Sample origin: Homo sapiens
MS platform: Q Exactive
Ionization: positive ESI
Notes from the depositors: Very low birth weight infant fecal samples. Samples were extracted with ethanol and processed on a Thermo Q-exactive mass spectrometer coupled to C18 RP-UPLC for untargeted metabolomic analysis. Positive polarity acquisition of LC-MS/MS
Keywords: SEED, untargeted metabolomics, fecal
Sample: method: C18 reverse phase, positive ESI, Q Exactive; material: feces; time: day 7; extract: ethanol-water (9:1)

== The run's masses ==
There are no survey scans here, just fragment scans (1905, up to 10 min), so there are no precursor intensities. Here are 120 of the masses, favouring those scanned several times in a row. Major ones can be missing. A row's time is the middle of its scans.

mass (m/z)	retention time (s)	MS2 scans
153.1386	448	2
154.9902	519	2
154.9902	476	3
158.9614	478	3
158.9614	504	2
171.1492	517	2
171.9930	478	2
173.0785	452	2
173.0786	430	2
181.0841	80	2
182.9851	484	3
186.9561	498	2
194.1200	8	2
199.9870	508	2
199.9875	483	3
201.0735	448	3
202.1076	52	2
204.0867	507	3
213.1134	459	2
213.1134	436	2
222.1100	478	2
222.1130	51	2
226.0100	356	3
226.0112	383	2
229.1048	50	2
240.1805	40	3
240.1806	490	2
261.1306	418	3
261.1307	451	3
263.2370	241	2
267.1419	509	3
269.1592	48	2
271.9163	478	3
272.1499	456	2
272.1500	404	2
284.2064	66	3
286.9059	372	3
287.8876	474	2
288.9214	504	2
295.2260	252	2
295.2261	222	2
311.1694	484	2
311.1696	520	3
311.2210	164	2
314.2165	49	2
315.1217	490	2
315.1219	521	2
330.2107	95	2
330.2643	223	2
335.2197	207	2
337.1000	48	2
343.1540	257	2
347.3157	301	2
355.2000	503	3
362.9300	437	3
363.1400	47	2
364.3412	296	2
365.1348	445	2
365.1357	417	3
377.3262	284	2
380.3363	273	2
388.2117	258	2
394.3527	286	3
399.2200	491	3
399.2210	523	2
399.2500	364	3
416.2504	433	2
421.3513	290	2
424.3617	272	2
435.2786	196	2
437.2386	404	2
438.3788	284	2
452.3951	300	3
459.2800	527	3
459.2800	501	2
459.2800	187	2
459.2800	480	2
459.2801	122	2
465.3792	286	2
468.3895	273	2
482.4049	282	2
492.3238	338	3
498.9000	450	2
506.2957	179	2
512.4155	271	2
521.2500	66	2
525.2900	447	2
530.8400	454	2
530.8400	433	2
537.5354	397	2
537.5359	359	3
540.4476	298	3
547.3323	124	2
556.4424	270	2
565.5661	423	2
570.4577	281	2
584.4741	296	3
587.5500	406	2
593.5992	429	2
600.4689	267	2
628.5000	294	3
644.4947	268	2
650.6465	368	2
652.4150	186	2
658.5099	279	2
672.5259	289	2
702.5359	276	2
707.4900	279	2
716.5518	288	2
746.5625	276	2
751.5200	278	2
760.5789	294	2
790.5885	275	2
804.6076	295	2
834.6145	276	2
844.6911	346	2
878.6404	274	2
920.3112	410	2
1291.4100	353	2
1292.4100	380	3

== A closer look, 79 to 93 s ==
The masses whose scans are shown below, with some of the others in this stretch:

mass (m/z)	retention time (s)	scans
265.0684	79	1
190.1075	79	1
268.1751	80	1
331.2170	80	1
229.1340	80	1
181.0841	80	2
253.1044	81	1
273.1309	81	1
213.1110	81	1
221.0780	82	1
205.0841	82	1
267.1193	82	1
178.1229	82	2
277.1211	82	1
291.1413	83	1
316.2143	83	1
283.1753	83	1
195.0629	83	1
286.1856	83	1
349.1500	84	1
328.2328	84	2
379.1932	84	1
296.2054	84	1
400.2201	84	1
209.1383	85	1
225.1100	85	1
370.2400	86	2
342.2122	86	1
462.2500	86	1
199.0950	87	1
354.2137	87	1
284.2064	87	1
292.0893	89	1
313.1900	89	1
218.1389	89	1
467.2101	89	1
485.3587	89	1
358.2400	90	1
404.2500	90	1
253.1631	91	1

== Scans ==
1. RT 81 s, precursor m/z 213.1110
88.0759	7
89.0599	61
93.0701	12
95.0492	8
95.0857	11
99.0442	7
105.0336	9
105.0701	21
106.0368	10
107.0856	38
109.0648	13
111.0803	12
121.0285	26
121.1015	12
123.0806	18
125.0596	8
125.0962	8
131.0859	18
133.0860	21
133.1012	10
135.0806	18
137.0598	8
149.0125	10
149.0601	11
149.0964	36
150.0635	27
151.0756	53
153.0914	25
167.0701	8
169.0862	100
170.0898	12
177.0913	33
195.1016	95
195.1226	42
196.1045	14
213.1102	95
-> Precursor loses H2O to 195.1016, 2 H2O to 177.0913, CH2O2 + H2O to 149.0964. Tentative formulas, best first: C11H17O4+, score 0.85. Assuming C11H17O4+: assigned product ions: 195.1016 C11H15O3+, 177.0913 C11H13O2+, 169.0862 C9H13O3+, 167.0701 C9H11O3+, 153.0914 C9H13O2+, 151.0756 C9H11O2+, 149.0964 C10H13O+, 149.0601 C9H9O2+, 137.0598 C8H9O2+, 135.0806 C9H11O+, 131.0859 C10H11+, 125.0962 C8H13O+, 125.0596 C7H9O2+, 123.0806 C8H11O+, 121.1015 C9H13+, 111.0803 C7H11O+, 109.0648 C7H9O+, 107.0856 C8H11+, 105.0701 C8H9+, 105.0336 C7H5O+, 99.0442 C5H7O2+, 95.0857 C7H11+, 95.0492 C6H7O+, 93.0701 C7H9+, 89.0599 C4H9O2+. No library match.

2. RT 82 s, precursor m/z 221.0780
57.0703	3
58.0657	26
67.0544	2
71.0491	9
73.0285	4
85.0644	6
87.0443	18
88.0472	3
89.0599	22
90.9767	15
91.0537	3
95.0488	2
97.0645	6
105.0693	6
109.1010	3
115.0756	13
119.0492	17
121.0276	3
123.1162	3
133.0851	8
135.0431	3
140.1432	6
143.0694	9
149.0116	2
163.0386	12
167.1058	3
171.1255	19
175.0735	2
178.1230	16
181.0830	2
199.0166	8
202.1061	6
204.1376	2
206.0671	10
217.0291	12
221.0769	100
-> By mass alone: 109.1010 C8H13+, 105.0693 C8H9+, 91.0537 C7H7+, 89.0599 C4H9O2+, 87.0443 C4H7O2+, 73.0285 C3H5O2+, 67.0544 C5H7+, 58.0657 C3H8N+, 57.0703 C4H9+. Formula: undetermined. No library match.

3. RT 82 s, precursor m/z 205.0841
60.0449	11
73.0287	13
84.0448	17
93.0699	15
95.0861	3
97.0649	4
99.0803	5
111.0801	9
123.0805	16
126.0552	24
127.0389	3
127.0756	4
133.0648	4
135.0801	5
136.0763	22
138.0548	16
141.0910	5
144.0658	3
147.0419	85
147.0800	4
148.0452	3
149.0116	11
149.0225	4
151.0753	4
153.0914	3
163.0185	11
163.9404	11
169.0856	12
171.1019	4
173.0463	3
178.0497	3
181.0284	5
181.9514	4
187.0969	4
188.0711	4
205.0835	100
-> Ion C10H14NaO3+, likely [M+Na]+ of C10H14O3; structure open. This scan alone may not settle the call.
Annotated peaks: 73.0287 = C3H5O2+; 93.0699 = C7H9+; 97.0649 = C6H9O+; 99.0803 = C6H11O+; 111.0801 = C7H11O+ (C3H3NaO2 lost); 123.0805 = C8H11O+ (C2H3NaO2 lost); 127.0389 = C6H7O3+ (C4H7Na lost); 127.0756 = C7H11O2+ (C3H3NaO lost); 133.0648 = C9H9O+; 135.0801 = C9H11O+ (CH3NaO2 lost); 141.0910 = C8H13O2+ (C2HNaO lost); 147.0419 = C7H8NaO2+ (C3H6O lost); 147.0800 = C10H11O+; 151.0753 = C9H11O2+ (CH3NaO lost); 169.0856 = C9H13O3+ (CHNa lost); 205.0835 = precursor

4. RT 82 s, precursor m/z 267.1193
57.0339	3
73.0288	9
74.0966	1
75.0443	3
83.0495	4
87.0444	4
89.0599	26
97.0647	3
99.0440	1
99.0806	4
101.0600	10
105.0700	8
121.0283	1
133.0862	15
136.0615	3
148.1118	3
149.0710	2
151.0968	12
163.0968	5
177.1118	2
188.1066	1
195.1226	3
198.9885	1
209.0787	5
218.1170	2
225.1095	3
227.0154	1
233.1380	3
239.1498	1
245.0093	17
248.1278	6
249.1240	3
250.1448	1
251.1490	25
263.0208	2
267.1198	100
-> Ion formula probably C12H20NaO5+. This scan alone may not settle the call.
Annotated peaks: 57.0339 = C3H5O+; 73.0288 = C3H5O2+; 75.0443 = C3H7O2+; 83.0495 = C5H7O+; 87.0444 = C4H7O2+; 89.0599 = C4H9O2+; 97.0647 = C6H9O+; 99.0440 = C5H7O2+; 99.0806 = C6H11O+; 101.0600 = C5H9O2+; 105.0700 = C8H9+; 121.0283 = C7H5O2+; 151.0968 = C6H15O4+; 163.0968 = C7H15O4+; 177.1118 = C8H17O4+ (C4H3NaO lost); 195.1226 = C8H19O5+ (C4HNa lost); 209.0787 = C9H14NaO4+ (C3H6O lost); 225.1095 = C10H18NaO4+ (C2H2O lost); 267.1198 = precursor

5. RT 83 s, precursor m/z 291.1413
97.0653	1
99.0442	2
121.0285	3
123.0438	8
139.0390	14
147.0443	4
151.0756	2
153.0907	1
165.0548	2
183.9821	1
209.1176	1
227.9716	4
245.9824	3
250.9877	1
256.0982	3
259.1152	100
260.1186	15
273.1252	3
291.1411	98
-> Ion C11H24NaO7+, likely [M+Na]+ of C11H24O7; structure open. This ion alone may not settle the call.
Annotated peaks: 123.0438 = C7H7O2+; 139.0390 = C7H7O3+; 259.1152 = C10H20NaO6+ (CH4O lost); 291.1411 = precursor

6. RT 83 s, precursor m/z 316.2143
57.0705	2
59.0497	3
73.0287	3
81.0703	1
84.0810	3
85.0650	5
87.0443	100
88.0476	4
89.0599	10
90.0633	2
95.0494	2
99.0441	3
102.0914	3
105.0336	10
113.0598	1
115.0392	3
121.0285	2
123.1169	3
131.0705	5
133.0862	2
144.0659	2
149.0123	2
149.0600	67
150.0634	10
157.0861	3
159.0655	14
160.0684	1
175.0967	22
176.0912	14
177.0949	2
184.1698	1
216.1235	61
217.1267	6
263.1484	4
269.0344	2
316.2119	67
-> By mass alone: 89.0599 C4H9O2+, 87.0443 C4H7O2+. Formula: undetermined. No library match.

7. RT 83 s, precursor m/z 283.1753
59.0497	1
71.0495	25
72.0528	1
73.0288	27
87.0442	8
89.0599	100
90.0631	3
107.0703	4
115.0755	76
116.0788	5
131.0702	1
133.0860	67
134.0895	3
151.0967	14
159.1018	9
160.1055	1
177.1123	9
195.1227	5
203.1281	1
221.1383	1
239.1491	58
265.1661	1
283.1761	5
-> Level 3: C12H26O7 | [M+H]+ | Hexaethylene glycol or isomer | OCCOCCOCCOCCOCCOCCO.
Annotated peaks: 87.0442 = C4H7O2+; 89.0599 = C4H9O2+; 151.0967 = C6H15O4+; 177.1123 = C8H17O4+; 195.1227 = C8H19O5+ (C4H8O2 lost); 239.1491 = C10H23O6+ (C2H4O lost); 283.1761 = precursor

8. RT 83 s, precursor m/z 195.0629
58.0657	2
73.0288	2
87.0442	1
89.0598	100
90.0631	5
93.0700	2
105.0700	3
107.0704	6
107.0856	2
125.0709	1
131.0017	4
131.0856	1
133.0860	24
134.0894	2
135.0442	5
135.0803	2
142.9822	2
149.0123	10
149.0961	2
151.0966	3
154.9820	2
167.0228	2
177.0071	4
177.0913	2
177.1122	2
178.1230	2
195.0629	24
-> Ion formula probably C8H12NaO4+.
Annotated peaks: 89.0598 = C4H9O2+; 107.0704 = C4H11O3+ (C4HNaO lost); 135.0442 = C8H7O2+; 195.0629 = precursor

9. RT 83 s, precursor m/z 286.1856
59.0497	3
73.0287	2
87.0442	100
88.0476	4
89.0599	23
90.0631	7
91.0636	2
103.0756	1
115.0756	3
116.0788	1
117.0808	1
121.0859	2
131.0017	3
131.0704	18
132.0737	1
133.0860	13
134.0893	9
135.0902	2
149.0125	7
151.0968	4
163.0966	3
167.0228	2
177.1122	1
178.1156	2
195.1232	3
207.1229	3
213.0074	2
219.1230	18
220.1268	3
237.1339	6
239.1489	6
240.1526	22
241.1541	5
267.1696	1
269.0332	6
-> Elutes with scan 5, and together they fit one molecule, C11H24O7, as [M+Na]+ there and [M+NH4]+ here. That would make the ion C11H28NO7+.
Annotated peaks: 87.0442 = C4H7O2+; 89.0599 = C4H9O2+; 131.0704 = C6H11O3+; 151.0968 = C6H15O4+; 219.1230 = C10H19O5+; 237.1339 = C10H21O6+; 239.1489 = C10H23O6+ (CH5NO lost)
Chance of each structure for C11H24O7 [M+NH4]+: COC(O)COCCOCCOCCOCCO 0.23; other 0.77

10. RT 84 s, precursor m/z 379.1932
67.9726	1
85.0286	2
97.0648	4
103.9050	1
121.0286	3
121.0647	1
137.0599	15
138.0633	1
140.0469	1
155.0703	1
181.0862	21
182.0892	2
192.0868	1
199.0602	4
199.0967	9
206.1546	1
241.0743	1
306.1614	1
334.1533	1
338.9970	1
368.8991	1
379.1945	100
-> Ion formula probably C15H32NaO9+. This ion alone may not settle the call.
Annotated peaks: 85.0286 = C4H5O2+; 97.0648 = C6H9O+; 121.0286 = C7H5O2+; 121.0647 = C8H9O+; 137.0599 = C8H9O2+; 155.0703 = C8H11O3+; 181.0862 = C10H13O3+; 199.0602 = C9H11O5+; 199.0967 = C10H15O4+; 379.1945 = precursor

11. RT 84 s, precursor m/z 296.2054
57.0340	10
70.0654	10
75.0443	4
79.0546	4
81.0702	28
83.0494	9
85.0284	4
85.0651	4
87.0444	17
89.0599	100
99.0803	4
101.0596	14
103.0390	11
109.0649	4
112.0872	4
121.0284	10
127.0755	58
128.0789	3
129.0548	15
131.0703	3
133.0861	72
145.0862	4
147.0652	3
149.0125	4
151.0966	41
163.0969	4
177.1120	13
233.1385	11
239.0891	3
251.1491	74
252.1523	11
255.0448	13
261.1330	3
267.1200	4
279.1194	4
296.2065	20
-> Ion C13H30NO6+, likely [M+NH4]+ of C13H26O6; structure open. This scan alone may not settle the call.
Annotated peaks: 57.0340 = C3H5O+; 81.0702 = C6H9+; 83.0494 = C5H7O+; 85.0284 = C4H5O2+; 85.0651 = C5H9O+; 87.0444 = C4H7O2+; 89.0599 = C4H9O2+; 101.0596 = C5H9O2+; 103.0390 = C4H7O3+; 109.0649 = C7H9O+; 121.0284 = C7H5O2+; 127.0755 = C7H11O2+; 129.0548 = C6H9O3+; 151.0966 = C6H15O4+; 177.1120 = C8H17O4+; 233.1385 = C11H21O5+; 251.1491 = C11H23O6+ (C2H7N lost); 296.2065 = precursor

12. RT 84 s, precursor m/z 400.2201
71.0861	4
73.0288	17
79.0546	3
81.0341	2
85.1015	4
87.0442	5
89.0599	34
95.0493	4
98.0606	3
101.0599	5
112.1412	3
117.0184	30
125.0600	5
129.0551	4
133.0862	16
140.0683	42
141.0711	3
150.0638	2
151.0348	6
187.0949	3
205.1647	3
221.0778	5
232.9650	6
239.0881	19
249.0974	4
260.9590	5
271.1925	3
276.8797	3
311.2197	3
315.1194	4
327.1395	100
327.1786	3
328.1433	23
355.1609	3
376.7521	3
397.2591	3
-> By mass alone: 89.0599 C4H9O2+, 73.0288 C3H5O2+. Formula: undetermined. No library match.

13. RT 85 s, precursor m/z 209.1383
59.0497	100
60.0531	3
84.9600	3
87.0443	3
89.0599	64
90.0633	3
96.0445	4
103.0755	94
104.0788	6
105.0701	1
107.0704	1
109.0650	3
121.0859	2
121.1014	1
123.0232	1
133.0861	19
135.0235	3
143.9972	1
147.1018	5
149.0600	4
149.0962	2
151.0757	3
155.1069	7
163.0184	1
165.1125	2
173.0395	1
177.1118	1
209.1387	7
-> Likely COCCOCCOCCOCCO (C9H20O5, [M+H]+). Class: Organooxygen compounds.
Annotated peaks: 59.0497 = C3H7O+; 89.0599 = C4H9O2+; 103.0755 = C5H11O2+ (piece *CCOCCOC); 147.1018 = C7H15O3+ (piece *CCOCCOCCOC); 155.1069 = C9H15O2+ (3 H2O lost); 209.1387 = precursor
Chance of each structure for C9H20O5 [M+H]+: COCCOCCOCCOCCO 0.82; other 0.18

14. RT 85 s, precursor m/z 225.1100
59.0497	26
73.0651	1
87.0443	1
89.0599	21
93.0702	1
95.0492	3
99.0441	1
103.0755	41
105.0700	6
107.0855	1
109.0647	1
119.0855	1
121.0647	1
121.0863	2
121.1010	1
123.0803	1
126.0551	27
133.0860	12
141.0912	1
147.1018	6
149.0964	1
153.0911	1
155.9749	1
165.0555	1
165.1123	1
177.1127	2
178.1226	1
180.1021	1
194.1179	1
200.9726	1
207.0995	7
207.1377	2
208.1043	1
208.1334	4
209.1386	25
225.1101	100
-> Ion C10H18NaO4+, likely [M+Na]+ of C10H18O4; structure open. This scan alone may not settle the call.
Annotated peaks: 59.0497 = C3H7O+; 89.0599 = C4H9O2+; 95.0492 = C6H7O+; 103.0755 = C5H11O2+; 105.0700 = C8H9+; 121.0863 = C5H13O3+; 147.1018 = C7H15O3+ (C3H3NaO lost); 207.0995 = C10H16NaO3+ (H2O lost); 225.1101 = precursor
Chance of each structure for C10H18O4 [M+Na]+: Sebacic acid, O=C(O)CCCCCCCCC(=O)O 0.10; other 0.90

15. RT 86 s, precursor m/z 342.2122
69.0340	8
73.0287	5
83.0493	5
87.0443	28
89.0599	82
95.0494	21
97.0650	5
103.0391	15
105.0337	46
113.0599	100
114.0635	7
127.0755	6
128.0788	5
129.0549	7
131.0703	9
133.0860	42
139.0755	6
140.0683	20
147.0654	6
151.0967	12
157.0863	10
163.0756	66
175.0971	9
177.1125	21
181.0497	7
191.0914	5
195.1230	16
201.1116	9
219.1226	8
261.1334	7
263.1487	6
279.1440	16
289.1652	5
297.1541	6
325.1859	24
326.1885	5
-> Ion C14H32NO8+, likely [M+NH4]+ of C14H28O8; structure open. This scan alone may not settle the call.
Annotated peaks: 69.0340 = C4H5O+; 73.0287 = C3H5O2+; 83.0493 = C5H7O+; 87.0443 = C4H7O2+; 89.0599 = C4H9O2+; 95.0494 = C6H7O+; 97.0650 = C6H9O+; 103.0391 = C4H7O3+; 105.0337 = C7H5O+; 113.0599 = C6H9O2+; 127.0755 = C7H11O2+; 129.0549 = C6H9O3+; 131.0703 = C6H11O3+; 139.0755 = C8H11O2+; 147.0654 = C6H11O4+; 151.0967 = C6H15O4+; 157.0863 = C8H13O3+; 163.0756 = C10H11O2+; 175.0971 = C8H15O4+; 177.1125 = C8H17O4+; 181.0497 = C9H9O4+; 195.1230 = C8H19O5+; 261.1334 = C12H21O6+; 263.1487 = C12H23O6+; 279.1440 = C12H23O7+; 289.1652 = C14H25O6+ (2 H2O + NH3 lost); 297.1541 = C12H25O8+ (C2H7N lost); 325.1859 = C14H29O8+ (NH3 lost)

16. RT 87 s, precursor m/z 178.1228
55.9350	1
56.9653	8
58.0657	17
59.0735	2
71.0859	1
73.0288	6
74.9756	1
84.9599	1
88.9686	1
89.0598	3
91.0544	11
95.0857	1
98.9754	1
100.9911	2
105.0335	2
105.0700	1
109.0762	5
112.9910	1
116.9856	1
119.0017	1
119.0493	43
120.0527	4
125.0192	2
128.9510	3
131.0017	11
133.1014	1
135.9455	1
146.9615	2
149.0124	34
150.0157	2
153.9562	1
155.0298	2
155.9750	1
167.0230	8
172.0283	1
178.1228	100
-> [M]+ of C11H16NO; a weak lead is trimethyl(phenacyl)azanium, C[N+](C)(C)CC(=O)c1ccccc1 or something close to it.

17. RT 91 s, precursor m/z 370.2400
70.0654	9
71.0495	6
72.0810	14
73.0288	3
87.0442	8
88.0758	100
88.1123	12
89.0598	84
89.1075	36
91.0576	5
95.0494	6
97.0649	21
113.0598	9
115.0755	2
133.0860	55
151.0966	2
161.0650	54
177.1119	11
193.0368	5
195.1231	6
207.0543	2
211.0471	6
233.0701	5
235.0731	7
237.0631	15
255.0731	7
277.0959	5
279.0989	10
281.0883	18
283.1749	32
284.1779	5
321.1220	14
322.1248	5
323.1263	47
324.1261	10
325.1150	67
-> By mass alone: 89.1075 C4H13N2+, 89.0598 C4H9O2+, 88.1123 C5H14N+, 88.0758 C4H10NO+, 87.0442 C4H7O2+, 72.0810 C4H10N+, 71.0495 C4H7O+, 70.0654 C4H8N+. Formula: undetermined. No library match.

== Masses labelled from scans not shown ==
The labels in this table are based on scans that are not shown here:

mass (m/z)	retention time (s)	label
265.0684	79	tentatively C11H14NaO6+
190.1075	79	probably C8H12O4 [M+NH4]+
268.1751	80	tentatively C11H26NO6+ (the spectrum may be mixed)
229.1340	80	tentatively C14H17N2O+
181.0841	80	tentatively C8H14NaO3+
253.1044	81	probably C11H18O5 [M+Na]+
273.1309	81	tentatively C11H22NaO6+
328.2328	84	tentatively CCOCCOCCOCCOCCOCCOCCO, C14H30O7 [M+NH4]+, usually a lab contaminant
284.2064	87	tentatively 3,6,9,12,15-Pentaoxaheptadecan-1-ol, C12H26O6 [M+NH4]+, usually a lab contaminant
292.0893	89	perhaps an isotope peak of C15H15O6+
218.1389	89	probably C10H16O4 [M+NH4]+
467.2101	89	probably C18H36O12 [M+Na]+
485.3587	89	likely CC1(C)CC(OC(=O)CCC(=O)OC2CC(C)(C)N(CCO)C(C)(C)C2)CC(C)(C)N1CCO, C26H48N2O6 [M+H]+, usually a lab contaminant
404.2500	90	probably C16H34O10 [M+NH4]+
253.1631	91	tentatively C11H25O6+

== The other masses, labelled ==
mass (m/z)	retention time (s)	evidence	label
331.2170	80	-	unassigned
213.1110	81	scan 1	unassigned
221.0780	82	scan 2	unassigned
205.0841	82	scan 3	probably C10H14O3 [M+Na]+
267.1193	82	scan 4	tentatively C12H20NaO5+
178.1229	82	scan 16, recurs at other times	tentatively trimethyl(phenacyl)azanium or an isomer, C11H16NO [M]+ (perhaps background, or a peak's tail)
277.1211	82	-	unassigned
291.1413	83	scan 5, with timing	probably [M+Na]+ of the molecule that gives 286.1856 (C11H24O7)
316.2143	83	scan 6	unassigned
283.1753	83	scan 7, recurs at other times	tentatively Hexaethylene glycol or an isomer, C12H26O7 [M+H]+, usually a lab contaminant (perhaps background, or a peak's tail)
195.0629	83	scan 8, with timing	probably [M+Na]+ of the molecule that gives 190.1075 (C8H12O4)
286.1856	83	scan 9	probably C11H24O7 [M+NH4]+
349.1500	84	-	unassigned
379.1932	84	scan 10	tentatively C15H32NaO9+
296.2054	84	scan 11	probably C13H26O6 [M+NH4]+
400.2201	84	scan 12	unassigned
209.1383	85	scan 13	likely COCCOCCOCCOCCO, C9H20O5 [M+H]+, usually a lab contaminant
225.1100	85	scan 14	probably C10H18O4 [M+Na]+
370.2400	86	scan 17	unassigned
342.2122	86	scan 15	probably C14H28O8 [M+NH4]+
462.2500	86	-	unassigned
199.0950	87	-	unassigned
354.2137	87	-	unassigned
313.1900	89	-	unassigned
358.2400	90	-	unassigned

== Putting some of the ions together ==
- At 79 s, 2 masses probably come from one molecule, C8H12O4: 190.1075 [M+NH4]+ and 195.0629 [M+Na]+.
- At 83 s, 2 masses probably come from one molecule, C11H24O7: 286.1856 [M+NH4]+ and 291.1413 [M+Na]+.